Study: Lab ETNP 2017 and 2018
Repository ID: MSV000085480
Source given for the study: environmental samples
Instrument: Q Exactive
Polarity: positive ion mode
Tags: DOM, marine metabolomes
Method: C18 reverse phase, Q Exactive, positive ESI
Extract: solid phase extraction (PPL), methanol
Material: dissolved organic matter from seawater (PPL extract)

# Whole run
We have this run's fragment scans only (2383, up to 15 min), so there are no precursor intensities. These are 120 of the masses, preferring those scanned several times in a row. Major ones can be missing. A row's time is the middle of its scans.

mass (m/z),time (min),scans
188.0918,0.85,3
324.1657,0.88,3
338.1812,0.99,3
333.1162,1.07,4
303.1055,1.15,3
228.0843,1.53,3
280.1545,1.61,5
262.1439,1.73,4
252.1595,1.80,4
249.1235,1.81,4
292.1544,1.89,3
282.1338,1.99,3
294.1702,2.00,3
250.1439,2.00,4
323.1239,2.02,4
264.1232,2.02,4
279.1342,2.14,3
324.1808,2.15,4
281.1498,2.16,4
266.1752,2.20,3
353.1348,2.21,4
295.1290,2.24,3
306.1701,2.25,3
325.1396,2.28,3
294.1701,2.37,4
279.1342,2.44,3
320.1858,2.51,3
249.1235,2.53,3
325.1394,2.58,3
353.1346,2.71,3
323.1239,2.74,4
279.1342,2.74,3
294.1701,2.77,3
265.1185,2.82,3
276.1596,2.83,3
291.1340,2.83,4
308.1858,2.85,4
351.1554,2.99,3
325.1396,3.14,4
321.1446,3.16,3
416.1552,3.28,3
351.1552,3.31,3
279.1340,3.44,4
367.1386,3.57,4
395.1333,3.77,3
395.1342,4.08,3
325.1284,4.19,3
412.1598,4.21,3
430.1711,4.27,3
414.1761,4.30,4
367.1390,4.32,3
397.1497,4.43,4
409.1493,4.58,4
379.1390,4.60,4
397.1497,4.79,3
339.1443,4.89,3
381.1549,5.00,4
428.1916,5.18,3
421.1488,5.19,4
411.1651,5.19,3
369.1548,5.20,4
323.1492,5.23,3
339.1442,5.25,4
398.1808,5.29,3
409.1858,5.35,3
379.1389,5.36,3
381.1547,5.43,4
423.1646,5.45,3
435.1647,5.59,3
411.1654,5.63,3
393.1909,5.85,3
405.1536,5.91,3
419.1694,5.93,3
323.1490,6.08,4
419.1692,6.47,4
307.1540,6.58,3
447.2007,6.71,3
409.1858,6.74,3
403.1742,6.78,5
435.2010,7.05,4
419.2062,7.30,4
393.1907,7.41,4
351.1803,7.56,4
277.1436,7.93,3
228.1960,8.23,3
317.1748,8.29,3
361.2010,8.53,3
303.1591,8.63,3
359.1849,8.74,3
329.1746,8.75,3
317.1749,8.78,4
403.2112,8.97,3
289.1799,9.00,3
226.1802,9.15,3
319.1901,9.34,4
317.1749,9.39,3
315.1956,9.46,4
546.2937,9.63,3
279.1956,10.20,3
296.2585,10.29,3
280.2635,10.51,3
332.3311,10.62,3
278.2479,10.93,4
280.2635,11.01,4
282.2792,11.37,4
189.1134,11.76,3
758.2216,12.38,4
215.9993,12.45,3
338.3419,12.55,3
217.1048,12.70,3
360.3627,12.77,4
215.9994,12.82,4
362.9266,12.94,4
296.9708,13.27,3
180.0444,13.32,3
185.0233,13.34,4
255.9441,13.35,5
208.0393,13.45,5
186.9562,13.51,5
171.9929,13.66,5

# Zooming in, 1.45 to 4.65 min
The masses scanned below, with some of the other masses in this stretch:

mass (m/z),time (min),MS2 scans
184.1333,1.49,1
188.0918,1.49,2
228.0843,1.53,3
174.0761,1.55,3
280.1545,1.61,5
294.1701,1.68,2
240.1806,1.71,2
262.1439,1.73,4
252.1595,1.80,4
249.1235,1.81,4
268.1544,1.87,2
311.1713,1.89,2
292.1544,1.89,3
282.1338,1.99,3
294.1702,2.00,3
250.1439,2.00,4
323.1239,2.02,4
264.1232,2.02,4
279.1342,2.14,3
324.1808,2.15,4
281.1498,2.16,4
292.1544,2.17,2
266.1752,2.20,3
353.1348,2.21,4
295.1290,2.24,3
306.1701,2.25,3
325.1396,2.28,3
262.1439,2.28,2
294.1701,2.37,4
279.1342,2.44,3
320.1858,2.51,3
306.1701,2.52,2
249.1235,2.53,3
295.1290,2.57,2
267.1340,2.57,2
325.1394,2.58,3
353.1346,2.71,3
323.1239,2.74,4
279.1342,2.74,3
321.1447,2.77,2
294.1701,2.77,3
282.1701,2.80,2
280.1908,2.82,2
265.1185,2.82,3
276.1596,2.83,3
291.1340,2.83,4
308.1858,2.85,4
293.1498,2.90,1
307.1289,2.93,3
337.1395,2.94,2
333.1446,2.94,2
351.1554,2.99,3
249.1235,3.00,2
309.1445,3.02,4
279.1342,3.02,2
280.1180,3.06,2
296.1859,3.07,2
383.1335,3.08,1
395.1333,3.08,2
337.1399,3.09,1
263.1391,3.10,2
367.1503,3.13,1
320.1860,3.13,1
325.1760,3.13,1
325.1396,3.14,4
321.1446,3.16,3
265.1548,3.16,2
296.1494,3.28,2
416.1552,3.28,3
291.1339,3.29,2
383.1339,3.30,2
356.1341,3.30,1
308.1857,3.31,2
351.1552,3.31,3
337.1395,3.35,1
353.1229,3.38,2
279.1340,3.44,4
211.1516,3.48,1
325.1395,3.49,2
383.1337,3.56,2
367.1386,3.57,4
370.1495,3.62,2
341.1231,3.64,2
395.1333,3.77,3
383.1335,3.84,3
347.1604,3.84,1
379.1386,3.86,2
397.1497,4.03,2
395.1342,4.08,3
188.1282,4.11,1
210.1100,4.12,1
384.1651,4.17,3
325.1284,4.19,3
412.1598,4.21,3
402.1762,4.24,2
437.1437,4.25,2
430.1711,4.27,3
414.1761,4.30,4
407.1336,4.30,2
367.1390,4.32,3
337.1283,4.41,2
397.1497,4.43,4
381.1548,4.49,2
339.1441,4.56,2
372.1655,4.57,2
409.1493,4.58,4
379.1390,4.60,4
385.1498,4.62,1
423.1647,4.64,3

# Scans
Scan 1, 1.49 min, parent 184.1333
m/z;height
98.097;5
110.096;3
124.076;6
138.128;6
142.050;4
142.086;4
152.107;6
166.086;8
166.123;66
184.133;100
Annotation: C10H18NO2+; most likely C10H17NO2 as [M+H]+. No structure assigned.
Peak assignments:
  184.133: C10H18NO2+ precursor
  166.123: C10H16NO+ (loss of H2O)
  152.107: C9H14NO+ (loss of CH4O)
  142.086: C7H12NO2+ (loss of C3H6)
  138.128: C9H16N+ (loss of CH2O2)
  124.076: C7H10NO+ (loss of C3H8O)
  110.096: C7H12N+ (loss of C3H6O2)
  98.097: C6H12N+ (loss of C4H6O2)

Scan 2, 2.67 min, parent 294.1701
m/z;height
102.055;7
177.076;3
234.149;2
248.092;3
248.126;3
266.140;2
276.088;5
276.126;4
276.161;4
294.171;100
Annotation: Composition C16H24NO4+; not identified further.
Peak assignments:
  294.171: C16H24NO4+ precursor
  266.140: C14H20NO4+ (loss of C2H4)
  234.149: C14H20NO2+ (loss of C2H4O2)
  102.055: C4H8NO2+

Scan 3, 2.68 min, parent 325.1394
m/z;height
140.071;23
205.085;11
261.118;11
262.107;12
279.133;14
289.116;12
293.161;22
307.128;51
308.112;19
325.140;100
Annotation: Composition C15H21N2O6+; not identified further.
Peak assignments:
  325.140: C15H21N2O6+ precursor
  307.128: C15H19N2O5+ (loss of H2O)
  262.107: C14H16NO4+ (loss of CH5NO2)
  140.071: C7H10NO2+

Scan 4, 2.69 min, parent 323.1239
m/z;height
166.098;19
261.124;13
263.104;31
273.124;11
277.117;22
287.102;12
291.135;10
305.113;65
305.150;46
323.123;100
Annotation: Composition C15H19N2O6+; not identified further.
Peak assignments:
  323.123: C15H19N2O6+ precursor
  305.113: C15H17N2O5+ (loss of H2O)
  263.104: C13H15N2O4+ (loss of C2H4O2)
  261.124: C14H17N2O3+ (loss of CH2O3)

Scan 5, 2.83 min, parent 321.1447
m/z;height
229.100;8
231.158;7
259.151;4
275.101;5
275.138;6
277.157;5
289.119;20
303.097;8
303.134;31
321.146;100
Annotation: Composition C16H21N2O5+; not identified further. A better scan would help confirm this.
Peak assignments:
  321.146: C16H21N2O5+ precursor
  303.134: C16H19N2O4+ (loss of H2O)
  289.119: C15H17N2O4+ (loss of CH4O)

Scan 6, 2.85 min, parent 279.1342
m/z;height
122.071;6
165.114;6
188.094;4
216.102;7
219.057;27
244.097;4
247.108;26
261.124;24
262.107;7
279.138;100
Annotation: Losses from the precursor: NH3 to 262.107, H2O to 261.124, CH4O to 247.108, H2O + NH3 to 244.097. Low-mass fragments fit 122.071 C6H8N3+.

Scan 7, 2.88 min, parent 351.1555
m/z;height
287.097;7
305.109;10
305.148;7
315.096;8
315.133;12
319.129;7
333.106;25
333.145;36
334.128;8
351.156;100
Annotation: Tentative composition C17H23N2O6+. A better scan would help confirm this.

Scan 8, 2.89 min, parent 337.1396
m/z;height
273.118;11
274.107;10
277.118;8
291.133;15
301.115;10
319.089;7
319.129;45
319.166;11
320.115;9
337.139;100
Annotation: Tentative composition C16H21N2O6+.
Peak assignments:
  337.139: C16H21N2O6+ precursor
  319.129: C16H19N2O5+ (loss of H2O)
  277.118: C14H17N2O4+ (loss of C2H4O2)
  274.107: C15H16NO4+ (loss of CH5NO2)

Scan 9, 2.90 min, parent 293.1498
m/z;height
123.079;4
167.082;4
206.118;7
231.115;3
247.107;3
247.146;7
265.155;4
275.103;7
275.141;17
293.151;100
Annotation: Composition C15H21N2O4+; not identified further. A better scan would help confirm this.

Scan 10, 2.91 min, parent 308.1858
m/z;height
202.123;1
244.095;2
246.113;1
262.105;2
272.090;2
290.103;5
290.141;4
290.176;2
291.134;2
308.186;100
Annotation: Tentative composition C17H26NO4+.

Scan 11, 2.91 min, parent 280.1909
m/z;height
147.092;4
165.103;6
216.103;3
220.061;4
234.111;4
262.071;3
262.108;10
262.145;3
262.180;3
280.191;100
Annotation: Tentative composition C16H26NO3+. A better scan would help confirm this.

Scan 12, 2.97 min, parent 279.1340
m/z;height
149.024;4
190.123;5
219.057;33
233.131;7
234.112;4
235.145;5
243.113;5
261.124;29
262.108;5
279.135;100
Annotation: Tentative composition C14H19N2O4+. A better scan would help confirm this.
Peak assignments:
  279.135: C14H19N2O4+ precursor
  262.108: C14H16NO4+ (loss of NH3)
  261.124: C14H17N2O3+ (loss of H2O)
  243.113: C14H15N2O2+ (loss of 2 H2O)
  235.145: C13H19N2O2+ (loss of CO2)
  234.112: C13H16NO3+ (loss of CH3NO)
  190.123: C12H16NO+ (loss of C2H3NO3)
  149.024: C8H5O3+

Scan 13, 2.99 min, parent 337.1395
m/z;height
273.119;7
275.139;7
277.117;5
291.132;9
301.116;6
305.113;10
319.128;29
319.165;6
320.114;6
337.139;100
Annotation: C16H21N2O6+; most likely C16H20N2O6 as [M+H]+. No structure assigned.
Peak assignments:
  337.139: C16H21N2O6+ precursor
  320.114: C16H18NO6+ (loss of NH3)
  319.128: C16H19N2O5+ (loss of H2O)
  305.113: C15H17N2O5+ (loss of CH4O)
  275.139: C15H19N2O3+ (loss of CH2O3)

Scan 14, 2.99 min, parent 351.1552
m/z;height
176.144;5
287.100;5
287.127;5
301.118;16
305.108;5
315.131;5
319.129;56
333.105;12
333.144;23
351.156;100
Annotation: Tentative composition C17H23N2O6+.
Peak assignments:
  351.156: C17H23N2O6+ precursor
  333.144: C17H21N2O5+ (loss of H2O)
  319.129: C16H19N2O5+ (loss of CH4O)
  301.118: C16H17N2O4+
  176.144: C12H18N+

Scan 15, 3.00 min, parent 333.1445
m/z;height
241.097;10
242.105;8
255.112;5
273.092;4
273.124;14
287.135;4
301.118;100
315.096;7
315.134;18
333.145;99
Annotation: Composition C17H21N2O5+; not identified further.
Peak assignments:
  333.145: C17H21N2O5+ precursor
  315.134: C17H19N2O4+ (loss of H2O)
  301.118: C16H17N2O4+ (loss of CH4O)
  273.124: C15H17N2O3+ (loss of C2H4O2)
  255.112: C15H15N2O2+ (loss of C2H6O3)
  241.097: C14H13N2O2+ (loss of C3H8O3)

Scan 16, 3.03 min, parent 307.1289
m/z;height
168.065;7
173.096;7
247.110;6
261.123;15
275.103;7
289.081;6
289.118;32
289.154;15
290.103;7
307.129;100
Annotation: Tentative composition C15H19N2O5+.
Peak assignments:
  307.129: C15H19N2O5+ precursor
  290.103: C15H16NO5+ (loss of NH3)
  289.118: C15H17N2O4+ (loss of H2O)
  275.103: C14H15N2O4+ (loss of CH4O)
  173.096: C12H13O+
  168.065: C8H10NO3+

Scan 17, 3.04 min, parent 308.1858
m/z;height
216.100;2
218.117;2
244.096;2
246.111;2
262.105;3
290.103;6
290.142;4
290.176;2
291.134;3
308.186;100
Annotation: Composition C17H26NO4+; not identified further. A better scan would help confirm this.

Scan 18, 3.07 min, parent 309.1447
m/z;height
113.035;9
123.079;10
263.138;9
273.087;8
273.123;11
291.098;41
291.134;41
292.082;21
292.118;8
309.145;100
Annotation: Composition C15H21N2O5+; not identified further. A better scan would help confirm this.
Peak assignments:
  309.145: C15H21N2O5+ precursor
  292.118: C15H18NO5+ (loss of NH3)
  291.134: C15H19N2O4+ (loss of H2O)
  273.123: C15H17N2O3+ (loss of 2 H2O)
  113.035: C4H5N2O2+

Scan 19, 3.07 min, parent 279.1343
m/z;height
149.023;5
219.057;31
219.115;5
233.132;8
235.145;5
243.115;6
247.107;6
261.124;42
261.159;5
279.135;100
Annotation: Tentative composition C14H19N2O4+. A better scan would help confirm this.

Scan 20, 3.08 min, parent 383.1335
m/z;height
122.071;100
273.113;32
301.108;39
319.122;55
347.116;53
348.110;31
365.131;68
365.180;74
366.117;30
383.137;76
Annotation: Likely calcium adduct ion: CaC13H26N3O6Na+.

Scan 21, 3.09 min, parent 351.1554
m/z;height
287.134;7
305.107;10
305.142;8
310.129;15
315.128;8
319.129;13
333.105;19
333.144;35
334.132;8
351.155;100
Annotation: Tentative composition C17H23N2O6+.

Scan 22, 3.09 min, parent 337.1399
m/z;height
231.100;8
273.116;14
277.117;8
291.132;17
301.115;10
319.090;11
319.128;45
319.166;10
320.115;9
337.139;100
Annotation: Tentative composition C16H21N2O6+.

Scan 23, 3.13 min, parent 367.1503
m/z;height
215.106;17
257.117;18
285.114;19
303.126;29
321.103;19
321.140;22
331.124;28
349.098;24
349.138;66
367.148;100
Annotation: Not annotated.

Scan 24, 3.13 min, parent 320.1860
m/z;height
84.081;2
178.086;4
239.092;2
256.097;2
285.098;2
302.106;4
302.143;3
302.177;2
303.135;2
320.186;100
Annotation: Composition C18H26NO4+; not identified further. A better scan would help confirm this.

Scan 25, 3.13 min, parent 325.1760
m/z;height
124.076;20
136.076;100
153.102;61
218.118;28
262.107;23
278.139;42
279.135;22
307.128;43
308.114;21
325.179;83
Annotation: Losses from the precursor: C2H6O to 279.135. Low-mass fragments fit 153.102 C8H13N2O+, 136.076 C8H10NO+, 124.076 C7H10NO+. Possible markers: 136.076 (tyrosine immonium).

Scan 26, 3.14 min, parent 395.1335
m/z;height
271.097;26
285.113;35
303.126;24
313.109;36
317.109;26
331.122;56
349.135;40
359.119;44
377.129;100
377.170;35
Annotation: Not annotated.

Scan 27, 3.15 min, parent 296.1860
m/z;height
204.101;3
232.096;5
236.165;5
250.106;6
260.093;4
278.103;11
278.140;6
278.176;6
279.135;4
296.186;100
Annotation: Tentative composition C16H26NO4+.

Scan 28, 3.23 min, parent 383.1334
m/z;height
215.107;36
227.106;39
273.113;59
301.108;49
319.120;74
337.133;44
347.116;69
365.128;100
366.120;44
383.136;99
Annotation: C18H23O9+; most likely C18H22O9 as [M+H]+. No structure assigned.
Peak assignments:
  383.136: C18H23O9+ precursor
  273.113: C16H17O4+
  227.106: C15H15O2+
  215.107: C14H15O2+

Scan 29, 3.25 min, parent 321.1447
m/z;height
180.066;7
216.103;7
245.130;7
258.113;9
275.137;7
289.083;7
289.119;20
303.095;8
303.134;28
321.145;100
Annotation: C16H21N2O5+; most likely C16H20N2O5 as [M+H]+. No structure assigned.
Peak assignments:
  321.145: C16H21N2O5+ precursor
  303.134: C16H19N2O4+ (loss of H2O)
  289.119: C15H17N2O4+ (loss of CH4O)
  258.113: C15H16NO3+ (loss of CH5NO2)
  245.130: C14H17N2O2+ (loss of C2H4O3)
  216.103: C13H14NO2+
  180.066: C9H10NO3+
Possible structures for C16H20N2O5 [M+H]+ (probability):
  CC1CCC2C(OC(=O)C23CCN=N3)C(C)(O)C12C=CC(=O)O2 (9%)
  COCCNC(=O)c1onc(-c2ccc(OC)cc2)c1C(C)O (7%)
  CC1CCC2C(OC(=O)C23CCN=N3)C2(C)OC(=O)C=CC12O (4%)
  not listed (80%)

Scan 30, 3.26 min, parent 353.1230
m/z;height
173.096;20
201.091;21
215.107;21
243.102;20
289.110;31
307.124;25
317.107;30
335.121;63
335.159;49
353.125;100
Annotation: Tentative composition C17H21O8+.

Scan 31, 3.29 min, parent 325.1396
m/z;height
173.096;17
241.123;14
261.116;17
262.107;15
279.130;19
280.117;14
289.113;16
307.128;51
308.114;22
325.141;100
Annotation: Tentative composition C15H21N2O6+.
Peak assignments:
  325.141: C15H21N2O6+ precursor
  308.114: C15H18NO6+ (loss of NH3)
  280.117: C14H18NO5+ (loss of CH3NO)
  262.107: C14H16NO4+ (loss of CH5NO2)
  173.096: C12H13O+

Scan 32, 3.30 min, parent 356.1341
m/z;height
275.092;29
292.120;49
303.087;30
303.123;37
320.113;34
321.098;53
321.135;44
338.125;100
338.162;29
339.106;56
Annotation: Tentative composition C16H22NO8+.
Peak assignments:
  338.125: C16H20NO7+ (loss of H2O)
  321.098: C16H17O7+ (loss of H2O + NH3)
  320.113: C16H18NO6+ (loss of 2 H2O)
  303.087: C16H15O6+ (loss of 2 H2O + NH3)
  275.092: C15H15O5+

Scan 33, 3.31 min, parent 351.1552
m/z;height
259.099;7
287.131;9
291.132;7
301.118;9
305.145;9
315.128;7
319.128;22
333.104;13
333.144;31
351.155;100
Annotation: Tentative composition C17H23N2O6+.
Peak assignments:
  351.155: C17H23N2O6+ precursor
  319.128: C16H19N2O5+ (loss of CH4O)
  301.118: C16H17N2O4+

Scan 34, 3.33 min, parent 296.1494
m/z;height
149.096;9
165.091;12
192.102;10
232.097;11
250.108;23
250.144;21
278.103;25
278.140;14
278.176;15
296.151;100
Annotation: C15H22NO5+; most likely C15H21NO5 as [M+H]+. No structure assigned.
Peak assignments:
  296.151: C15H22NO5+ precursor
  278.140: C15H20NO4+ (loss of H2O)
  250.144: C14H20NO3+ (loss of CH2O2)
  250.108: C13H16NO4+ (loss of C2H6O)
  232.097: C13H14NO3+
  192.102: C11H14NO2+
  165.091: C10H13O2+
  149.096: C10H13O+

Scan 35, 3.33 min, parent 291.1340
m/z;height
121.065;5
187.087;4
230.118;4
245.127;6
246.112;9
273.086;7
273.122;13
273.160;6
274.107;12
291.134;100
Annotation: Composition C15H19N2O4+; not identified further.
Peak assignments:
  291.134: C15H19N2O4+ precursor
  274.107: C15H16NO4+ (loss of NH3)
  246.112: C14H16NO3+ (loss of CH3NO)
  230.118: C14H16NO2+ (loss of CH3NO2)
  187.087: C11H11N2O+
  121.065: C8H9O+

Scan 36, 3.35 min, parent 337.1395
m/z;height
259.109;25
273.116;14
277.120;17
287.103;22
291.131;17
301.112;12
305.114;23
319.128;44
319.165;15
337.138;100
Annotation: Composition C16H21N2O6+; not identified further.

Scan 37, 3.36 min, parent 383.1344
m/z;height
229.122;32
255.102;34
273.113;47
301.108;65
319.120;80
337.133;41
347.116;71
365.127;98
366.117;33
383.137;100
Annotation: Not annotated.

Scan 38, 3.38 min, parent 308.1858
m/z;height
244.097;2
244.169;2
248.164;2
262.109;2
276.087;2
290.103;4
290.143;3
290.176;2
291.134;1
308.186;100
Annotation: C17H26NO4+; most likely C17H25NO4 as [M+H]+. No structure assigned.

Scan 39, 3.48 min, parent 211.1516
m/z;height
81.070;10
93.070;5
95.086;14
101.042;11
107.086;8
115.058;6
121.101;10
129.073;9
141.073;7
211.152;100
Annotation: Composition C13H23S+; not identified further.
Peak assignments:
  211.152: C13H23S+ precursor
  141.073: C8H13S+ (loss of C5H10)
  129.073: C7H13S+ (loss of C6H10)
  121.101: C9H13+ (loss of C4H10S)
  115.058: C6H11S+ (loss of C7H12)
  107.086: C8H11+
  101.042: C5H9S+
  95.086: C7H11+
  93.070: C7H9+
  81.070: C6H9+

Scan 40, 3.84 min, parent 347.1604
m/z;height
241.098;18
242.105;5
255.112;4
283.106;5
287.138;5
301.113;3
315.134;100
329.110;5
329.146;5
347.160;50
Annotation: Composition C18H23N2O5+; not identified further.
Peak assignments:
  347.160: C18H23N2O5+ precursor
  315.134: C17H19N2O4+ (loss of CH4O)
  241.098: C14H13N2O2+

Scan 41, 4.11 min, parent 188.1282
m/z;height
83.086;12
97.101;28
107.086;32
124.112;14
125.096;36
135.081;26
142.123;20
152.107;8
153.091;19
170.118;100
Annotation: [M+H]+ of C9H17NO3; best candidate, uncertain: 9-amino-9-oxononanoic acid, NC(=O)CCCCCCCC(=O)O. Likely class: Fatty Acyls.
Peak assignments:
  170.118: C9H16NO2+ (loss of H2O)
  153.091: C9H13O2+ (loss of H2O + NH3)
  152.107: C9H14NO+ (loss of 2 H2O)
  142.123: C8H16NO+ (loss of CH2O2)
  135.081: C9H11O+ (loss of 2 H2O + NH3)
  125.096: C8H13O+ (loss of CH5NO2)
  124.112: C8H14N+ (loss of CH2O2 + H2O)
  107.086: C8H11+
  97.101: C7H13+ (loss of C2H5NO3)
  83.086: C6H11+
Possible structures for C9H17NO3 [M+H]+ (probability):
  9-amino-9-oxononanoic acid, NC(=O)CCCCCCCC(=O)O (53%)
  8-amino-7-oxononanoic acid, CC(N)C(=O)CCCCCC(=O)O (7%)
  8-amino-2-methyl-8-oxooctanoic acid, CC(CCCCCC(N)=O)C(=O)O (5%)
  not listed (35%)

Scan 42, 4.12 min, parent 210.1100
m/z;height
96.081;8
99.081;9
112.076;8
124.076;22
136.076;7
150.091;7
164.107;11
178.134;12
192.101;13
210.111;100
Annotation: Appears at about the same time as scan 41, and the two masses fit one molecule, C9H17NO3, as [M+H]+ there and [M+Na]+ here. So this ion is probably C9H17NNaO3+.
Peak assignments:
  210.111: C9H17NNaO3+ precursor
  150.091: C9H12NO+
  136.076: C8H10NO+
  124.076: C7H10NO+
  112.076: C6H10NO+ (loss of C3H7NaO2)
  99.081: C6H11O+
  96.081: C6H10N+

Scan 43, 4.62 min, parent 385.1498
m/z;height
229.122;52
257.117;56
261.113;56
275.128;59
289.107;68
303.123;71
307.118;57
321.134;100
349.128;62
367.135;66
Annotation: C18H25O9+; most likely C18H24O9 as [M+H]+. No structure assigned.
Peak assignments:
  349.128: C18H21O7+ (loss of 2 H2O)
  321.134: C17H21O6+ (loss of CH2O2 + H2O)
  307.118: C16H19O6+ (loss of C2H6O3)
  303.123: C17H19O5+
  289.107: C16H17O5+
  275.128: C16H19O4+
  261.113: C15H17O4+
  257.117: C16H17O3+
  229.122: C15H17O2+

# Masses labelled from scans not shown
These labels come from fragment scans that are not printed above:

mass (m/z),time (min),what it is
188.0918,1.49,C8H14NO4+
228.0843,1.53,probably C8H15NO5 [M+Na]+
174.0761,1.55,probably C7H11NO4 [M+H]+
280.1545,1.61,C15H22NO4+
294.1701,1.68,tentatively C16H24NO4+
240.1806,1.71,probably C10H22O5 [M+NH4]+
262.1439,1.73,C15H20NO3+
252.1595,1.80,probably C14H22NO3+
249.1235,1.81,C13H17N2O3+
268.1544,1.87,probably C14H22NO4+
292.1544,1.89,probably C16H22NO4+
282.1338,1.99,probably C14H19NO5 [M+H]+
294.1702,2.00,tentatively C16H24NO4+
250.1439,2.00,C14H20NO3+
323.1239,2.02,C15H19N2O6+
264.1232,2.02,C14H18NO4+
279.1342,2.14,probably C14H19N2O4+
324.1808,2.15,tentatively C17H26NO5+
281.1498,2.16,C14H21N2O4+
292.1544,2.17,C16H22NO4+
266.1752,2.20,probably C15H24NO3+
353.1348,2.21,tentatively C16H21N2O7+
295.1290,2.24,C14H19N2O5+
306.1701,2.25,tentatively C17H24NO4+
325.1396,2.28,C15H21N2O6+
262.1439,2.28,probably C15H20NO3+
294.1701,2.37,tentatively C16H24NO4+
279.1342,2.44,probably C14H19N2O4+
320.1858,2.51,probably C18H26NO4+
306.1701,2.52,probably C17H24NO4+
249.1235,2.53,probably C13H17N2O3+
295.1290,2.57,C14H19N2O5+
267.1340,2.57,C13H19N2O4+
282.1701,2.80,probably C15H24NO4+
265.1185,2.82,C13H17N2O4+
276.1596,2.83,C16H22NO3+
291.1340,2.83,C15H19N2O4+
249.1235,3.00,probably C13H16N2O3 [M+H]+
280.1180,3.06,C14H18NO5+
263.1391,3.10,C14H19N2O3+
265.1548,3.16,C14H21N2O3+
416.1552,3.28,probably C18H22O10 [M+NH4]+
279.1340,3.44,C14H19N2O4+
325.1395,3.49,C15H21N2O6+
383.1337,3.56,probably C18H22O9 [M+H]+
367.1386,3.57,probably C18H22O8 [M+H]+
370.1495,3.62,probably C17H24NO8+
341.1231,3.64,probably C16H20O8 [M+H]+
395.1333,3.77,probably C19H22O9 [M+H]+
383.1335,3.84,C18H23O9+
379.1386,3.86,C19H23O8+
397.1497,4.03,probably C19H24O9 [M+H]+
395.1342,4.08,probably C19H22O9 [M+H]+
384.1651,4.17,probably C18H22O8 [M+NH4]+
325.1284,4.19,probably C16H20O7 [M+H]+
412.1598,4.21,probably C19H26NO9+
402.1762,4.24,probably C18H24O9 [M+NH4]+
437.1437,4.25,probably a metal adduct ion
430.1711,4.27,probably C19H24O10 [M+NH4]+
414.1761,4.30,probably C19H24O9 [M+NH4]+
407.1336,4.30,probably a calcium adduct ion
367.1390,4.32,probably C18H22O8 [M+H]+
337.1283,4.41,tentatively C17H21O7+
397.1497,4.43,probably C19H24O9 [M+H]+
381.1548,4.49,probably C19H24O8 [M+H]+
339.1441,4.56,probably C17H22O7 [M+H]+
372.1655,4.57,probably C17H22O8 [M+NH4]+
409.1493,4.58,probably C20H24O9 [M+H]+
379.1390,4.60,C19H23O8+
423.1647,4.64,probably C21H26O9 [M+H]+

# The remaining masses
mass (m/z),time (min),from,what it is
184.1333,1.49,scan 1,probably C10H17NO2 [M+H]+
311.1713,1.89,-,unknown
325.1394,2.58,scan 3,C15H21N2O6+
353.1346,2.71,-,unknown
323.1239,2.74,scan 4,C15H19N2O6+
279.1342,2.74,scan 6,unknown
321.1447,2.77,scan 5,probably C16H21N2O5+
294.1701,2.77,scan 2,C16H24NO4+
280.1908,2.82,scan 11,tentatively C16H26NO3+
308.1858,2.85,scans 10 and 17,tentatively C17H26NO4+
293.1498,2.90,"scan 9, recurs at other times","probably C15H21N2O4+ (perhaps background, or a peak's tail)"
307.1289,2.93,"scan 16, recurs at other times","tentatively C15H19N2O5+ (perhaps background, or a peak's tail)"
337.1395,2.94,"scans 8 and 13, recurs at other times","probably C16H20N2O6 [M+H]+ (perhaps background, or a peak's tail)"
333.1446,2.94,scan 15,C17H21N2O5+
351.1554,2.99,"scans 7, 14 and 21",tentatively C17H23N2O6+
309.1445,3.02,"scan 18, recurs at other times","probably C15H21N2O5+ (perhaps background, or a peak's tail)"
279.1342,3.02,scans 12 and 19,tentatively C14H19N2O4+
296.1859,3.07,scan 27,tentatively C16H26NO4+
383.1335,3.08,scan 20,probably a calcium adduct ion
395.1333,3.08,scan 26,unknown
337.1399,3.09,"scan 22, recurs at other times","tentatively C16H21N2O6+ (perhaps background, or a peak's tail)"
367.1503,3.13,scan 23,unknown
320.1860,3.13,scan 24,probably C18H26NO4+
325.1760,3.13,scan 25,unknown
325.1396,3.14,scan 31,tentatively C15H21N2O6+
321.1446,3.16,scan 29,probably C16H20N2O5 [M+H]+
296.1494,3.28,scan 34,probably C15H21NO5 [M+H]+
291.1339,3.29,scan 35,C15H19N2O4+
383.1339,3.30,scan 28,probably C18H22O9 [M+H]+
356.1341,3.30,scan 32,tentatively C16H22NO8+
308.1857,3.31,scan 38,probably C17H25NO4 [M+H]+
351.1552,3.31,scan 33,tentatively C17H23N2O6+
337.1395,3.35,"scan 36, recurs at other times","probably C16H21N2O6+ (perhaps background, or a peak's tail)"
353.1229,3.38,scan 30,tentatively C17H21O8+
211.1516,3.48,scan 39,C13H23S+
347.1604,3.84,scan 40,C18H23N2O5+
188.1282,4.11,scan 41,"tentatively 9-amino-9-oxononanoic acid, C9H17NO3 [M+H]+"
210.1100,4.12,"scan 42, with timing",probably [M+Na]+ of the molecule that gives 188.1282 (tentatively 9-amino-9-oxononanoic acid)
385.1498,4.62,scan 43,probably C18H24O9 [M+H]+

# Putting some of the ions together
- At 4.11 min, 2 masses probably come from one molecule, tentatively 9-amino-9-oxononanoic acid (C9H17NO3): 188.1282 [M+H]+ and 210.1100 [M+Na]+.